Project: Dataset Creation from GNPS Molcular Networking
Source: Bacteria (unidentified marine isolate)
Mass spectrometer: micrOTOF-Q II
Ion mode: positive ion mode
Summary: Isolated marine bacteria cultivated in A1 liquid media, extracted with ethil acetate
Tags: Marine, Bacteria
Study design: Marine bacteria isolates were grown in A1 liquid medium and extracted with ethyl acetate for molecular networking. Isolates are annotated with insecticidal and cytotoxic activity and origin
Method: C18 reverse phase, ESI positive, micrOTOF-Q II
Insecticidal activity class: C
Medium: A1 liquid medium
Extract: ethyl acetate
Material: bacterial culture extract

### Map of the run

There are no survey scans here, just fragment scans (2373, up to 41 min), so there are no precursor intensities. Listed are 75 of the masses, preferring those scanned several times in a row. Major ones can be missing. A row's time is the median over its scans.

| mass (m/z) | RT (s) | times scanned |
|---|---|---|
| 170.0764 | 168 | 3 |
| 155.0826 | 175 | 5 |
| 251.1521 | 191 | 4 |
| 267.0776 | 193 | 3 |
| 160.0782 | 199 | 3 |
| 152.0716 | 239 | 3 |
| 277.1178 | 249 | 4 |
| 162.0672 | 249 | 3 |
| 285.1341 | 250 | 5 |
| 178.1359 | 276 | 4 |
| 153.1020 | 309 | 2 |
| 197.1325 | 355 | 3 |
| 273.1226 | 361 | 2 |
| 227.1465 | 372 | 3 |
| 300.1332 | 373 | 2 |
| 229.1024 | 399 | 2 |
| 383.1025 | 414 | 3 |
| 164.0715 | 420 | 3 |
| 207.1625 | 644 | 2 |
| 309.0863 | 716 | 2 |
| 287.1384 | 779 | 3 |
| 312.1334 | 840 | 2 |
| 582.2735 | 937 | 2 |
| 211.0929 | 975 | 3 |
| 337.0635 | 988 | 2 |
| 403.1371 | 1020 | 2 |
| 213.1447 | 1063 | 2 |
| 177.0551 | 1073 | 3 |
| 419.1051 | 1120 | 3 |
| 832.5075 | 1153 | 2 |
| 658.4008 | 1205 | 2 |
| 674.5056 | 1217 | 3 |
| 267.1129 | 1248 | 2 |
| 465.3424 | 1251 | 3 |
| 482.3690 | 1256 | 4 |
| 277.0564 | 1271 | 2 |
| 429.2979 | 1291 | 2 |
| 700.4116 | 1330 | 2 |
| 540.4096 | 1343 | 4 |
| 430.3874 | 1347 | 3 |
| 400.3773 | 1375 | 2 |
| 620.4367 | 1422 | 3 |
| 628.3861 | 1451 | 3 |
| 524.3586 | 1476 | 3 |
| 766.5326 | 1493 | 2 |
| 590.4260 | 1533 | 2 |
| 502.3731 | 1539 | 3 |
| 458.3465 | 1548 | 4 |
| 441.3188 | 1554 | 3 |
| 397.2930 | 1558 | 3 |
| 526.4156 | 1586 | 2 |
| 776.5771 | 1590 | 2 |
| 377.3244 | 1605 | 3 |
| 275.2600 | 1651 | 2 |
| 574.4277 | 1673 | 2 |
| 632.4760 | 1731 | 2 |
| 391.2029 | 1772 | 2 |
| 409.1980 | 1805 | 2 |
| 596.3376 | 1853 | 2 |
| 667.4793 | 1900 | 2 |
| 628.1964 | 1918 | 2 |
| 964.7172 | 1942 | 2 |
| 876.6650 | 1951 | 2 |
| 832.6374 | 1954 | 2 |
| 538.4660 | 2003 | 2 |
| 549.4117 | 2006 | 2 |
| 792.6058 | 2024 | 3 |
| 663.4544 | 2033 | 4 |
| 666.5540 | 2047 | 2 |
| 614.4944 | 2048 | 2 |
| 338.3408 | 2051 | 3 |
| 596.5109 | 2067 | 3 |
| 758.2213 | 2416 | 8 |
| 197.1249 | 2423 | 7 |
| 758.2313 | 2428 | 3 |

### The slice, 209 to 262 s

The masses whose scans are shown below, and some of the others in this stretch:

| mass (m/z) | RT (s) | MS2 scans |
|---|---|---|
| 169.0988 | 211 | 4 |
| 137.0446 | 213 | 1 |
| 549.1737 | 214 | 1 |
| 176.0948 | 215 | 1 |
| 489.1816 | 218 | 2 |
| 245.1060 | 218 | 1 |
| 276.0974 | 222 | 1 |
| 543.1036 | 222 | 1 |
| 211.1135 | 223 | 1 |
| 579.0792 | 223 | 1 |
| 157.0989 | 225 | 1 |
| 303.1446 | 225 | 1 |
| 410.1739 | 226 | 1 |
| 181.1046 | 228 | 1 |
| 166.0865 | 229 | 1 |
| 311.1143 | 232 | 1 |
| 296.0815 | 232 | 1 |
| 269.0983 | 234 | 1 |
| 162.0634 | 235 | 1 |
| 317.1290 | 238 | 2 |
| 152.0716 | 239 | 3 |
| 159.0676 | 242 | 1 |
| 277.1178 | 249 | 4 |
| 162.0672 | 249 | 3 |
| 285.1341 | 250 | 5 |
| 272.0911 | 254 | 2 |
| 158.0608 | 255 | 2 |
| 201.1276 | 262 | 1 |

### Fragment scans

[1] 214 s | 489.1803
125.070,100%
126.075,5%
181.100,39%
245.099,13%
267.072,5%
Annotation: Best ion formula, uncertain: C20H33N4O6S2+.

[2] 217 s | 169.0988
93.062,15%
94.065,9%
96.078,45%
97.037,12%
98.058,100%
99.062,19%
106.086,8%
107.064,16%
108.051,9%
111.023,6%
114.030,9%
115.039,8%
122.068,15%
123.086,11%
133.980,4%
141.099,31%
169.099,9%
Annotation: Small ions: 106.086 C4H12NO2+, 94.065 C6H8N+.

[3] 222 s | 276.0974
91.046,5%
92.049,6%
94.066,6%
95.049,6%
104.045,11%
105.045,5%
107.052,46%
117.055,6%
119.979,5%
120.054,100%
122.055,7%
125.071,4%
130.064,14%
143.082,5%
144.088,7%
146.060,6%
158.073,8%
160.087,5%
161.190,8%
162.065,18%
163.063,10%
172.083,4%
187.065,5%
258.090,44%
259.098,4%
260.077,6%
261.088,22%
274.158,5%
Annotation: [M+H]+ of C13H13N3O4; a weak lead is C#CC1(O)C(CO)OC(n2nnc3ccccc32)C1O or something close to it.
Chance of each structure for C13H13N3O4 [M+H]+: C#CC1(O)C(CO)OC(n2nnc3ccccc32)C1O 0.43 | none of these 0.57

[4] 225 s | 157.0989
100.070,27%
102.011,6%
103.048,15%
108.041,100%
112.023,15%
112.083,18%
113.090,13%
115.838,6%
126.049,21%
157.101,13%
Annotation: Best ion formula, uncertain: C7H13N2O2+. This scan alone may not settle the call. Much of the strong signal is not assigned to this ion.

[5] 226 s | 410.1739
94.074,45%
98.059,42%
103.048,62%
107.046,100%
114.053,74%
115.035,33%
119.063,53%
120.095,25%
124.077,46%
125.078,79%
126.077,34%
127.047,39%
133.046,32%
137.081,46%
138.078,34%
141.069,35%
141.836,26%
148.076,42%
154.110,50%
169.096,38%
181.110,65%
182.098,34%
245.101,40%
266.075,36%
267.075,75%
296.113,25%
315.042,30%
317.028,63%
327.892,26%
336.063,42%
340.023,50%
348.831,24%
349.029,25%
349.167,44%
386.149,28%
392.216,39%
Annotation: Small ions: 124.077 C7H10NO+, 103.048 C3H7N2O2+.

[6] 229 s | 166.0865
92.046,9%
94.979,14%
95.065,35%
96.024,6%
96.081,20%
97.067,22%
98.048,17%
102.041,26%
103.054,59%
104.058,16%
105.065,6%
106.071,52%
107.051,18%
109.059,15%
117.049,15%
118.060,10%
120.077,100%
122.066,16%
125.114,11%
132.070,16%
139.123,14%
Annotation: Peaks explained: 103.054 C8H7+, 96.081 C6H10N+. C9H12NO2+; most likely C9H11NO2 as [M+H]+. No structure assigned. Much of the strong signal is not assigned to this ion.

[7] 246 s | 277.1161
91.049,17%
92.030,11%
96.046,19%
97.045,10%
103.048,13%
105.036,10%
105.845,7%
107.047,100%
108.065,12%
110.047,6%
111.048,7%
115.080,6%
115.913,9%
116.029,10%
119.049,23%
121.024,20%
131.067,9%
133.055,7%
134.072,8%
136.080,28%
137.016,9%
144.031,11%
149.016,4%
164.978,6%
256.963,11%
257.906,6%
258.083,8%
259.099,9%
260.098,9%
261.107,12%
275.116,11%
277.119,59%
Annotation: The ion is C14H17N2O4+. This scan alone may not settle the call. Much of the strong signal is not assigned to this ion.

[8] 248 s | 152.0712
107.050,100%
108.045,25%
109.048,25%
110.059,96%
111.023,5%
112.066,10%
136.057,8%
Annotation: Fragments: 110.059 C6H8NO+, 108.045 C6H6NO+, 107.050 C7H7O+. C8H10NO2+; most likely C8H9NO2 as [M+H]+. No structure assigned.
Chance of each structure for C8H9NO2 [M+H]+: 2-(4-aminooxyphenyl)acetaldehyde, NOc1ccc(CC=O)cc1 0.10 | Acetaminophen, CC(=O)Nc1ccc(O)cc1 0.06 | none of these 0.84

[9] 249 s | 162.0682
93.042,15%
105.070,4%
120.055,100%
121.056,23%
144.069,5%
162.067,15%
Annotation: C8H8N3O+; most likely C8H7N3O as [M+H]+. No structure assigned. This scan alone may not settle the call.

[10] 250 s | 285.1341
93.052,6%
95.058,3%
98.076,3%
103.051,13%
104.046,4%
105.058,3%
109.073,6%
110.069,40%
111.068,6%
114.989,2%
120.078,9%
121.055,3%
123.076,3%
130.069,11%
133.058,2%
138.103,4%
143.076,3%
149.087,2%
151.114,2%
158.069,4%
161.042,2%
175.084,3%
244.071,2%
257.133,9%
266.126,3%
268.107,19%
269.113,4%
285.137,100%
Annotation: Mass differences fit NH3 to 268.107. Formula candidates: C15H17N4O2+, score 0.80. Top candidate: [M+H]+ of C15H16N4O2.

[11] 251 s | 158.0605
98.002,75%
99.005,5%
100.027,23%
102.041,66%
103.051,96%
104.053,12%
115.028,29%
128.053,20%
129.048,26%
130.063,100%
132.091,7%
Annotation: Best ion formula, uncertain: C10H8NO+. This ion alone may not settle the call. Much of the strong signal is not assigned to this ion.

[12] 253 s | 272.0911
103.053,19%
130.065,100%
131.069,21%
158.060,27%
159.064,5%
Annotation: No annotation.

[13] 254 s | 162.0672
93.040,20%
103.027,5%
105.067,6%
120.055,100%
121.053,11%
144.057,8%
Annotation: Mass differences fit C2H2O to 120.055. C8H8N3O+; most likely C8H7N3O as [M+H]+. No structure assigned. This scan alone may not settle the call.

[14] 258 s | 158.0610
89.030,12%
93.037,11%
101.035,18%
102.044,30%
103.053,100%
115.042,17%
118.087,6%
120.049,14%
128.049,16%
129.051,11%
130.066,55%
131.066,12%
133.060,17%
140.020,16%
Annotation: Mass differences fit CO to 130.066, CH2O to 128.049. Assigned product ions: 130.066 C9H8N+, 128.049 C9H6N+, 103.053 C8H7+. Best ion formula, uncertain: C10H8NO+.

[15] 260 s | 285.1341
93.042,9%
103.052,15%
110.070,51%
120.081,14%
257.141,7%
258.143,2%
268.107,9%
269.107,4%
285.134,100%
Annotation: Mass differences fit NH3 to 268.107. Peaks explained: 268.107 C15H14N3O2+, 120.081 C8H10N+, 110.070 C5H8N3+, 103.052 C8H7+. Best ion formula, uncertain: C15H17N4O2+. Likely class: Carboxylic acids and derivatives.

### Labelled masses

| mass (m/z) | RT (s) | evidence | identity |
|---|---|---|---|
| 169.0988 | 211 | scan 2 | unlabelled |
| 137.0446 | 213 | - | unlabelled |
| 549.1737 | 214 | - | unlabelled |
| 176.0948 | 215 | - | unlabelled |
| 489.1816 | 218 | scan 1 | tentatively C20H33N4O6S2+ |
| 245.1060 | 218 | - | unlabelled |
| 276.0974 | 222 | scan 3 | tentatively C#CC1(O)C(CO)OC(n2nnc3ccccc32)C1O or an isomer, C13H13N3O4 [M+H]+ |
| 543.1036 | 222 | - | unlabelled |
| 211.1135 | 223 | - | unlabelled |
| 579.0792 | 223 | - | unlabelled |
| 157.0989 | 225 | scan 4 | tentatively C7H13N2O2+ (the spectrum may be mixed) |
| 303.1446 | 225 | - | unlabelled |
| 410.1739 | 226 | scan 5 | unlabelled |
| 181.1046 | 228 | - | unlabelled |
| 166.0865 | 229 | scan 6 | probably C9H11NO2 [M+H]+ (the spectrum may be mixed) |
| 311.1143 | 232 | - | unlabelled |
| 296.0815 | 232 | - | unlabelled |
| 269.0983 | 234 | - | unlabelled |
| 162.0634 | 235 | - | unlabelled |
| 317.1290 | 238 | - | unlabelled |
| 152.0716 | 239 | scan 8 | probably C8H9NO2 [M+H]+ |
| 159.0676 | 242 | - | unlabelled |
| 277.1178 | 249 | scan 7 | probably C14H17N2O4+ (the spectrum may be mixed) |
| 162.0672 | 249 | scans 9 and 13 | probably C8H7N3O [M+H]+ |
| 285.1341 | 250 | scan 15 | tentatively C15H17N4O2+ |
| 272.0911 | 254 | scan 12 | unlabelled |
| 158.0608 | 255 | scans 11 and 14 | tentatively C10H8NO+ (the spectrum may be mixed) |
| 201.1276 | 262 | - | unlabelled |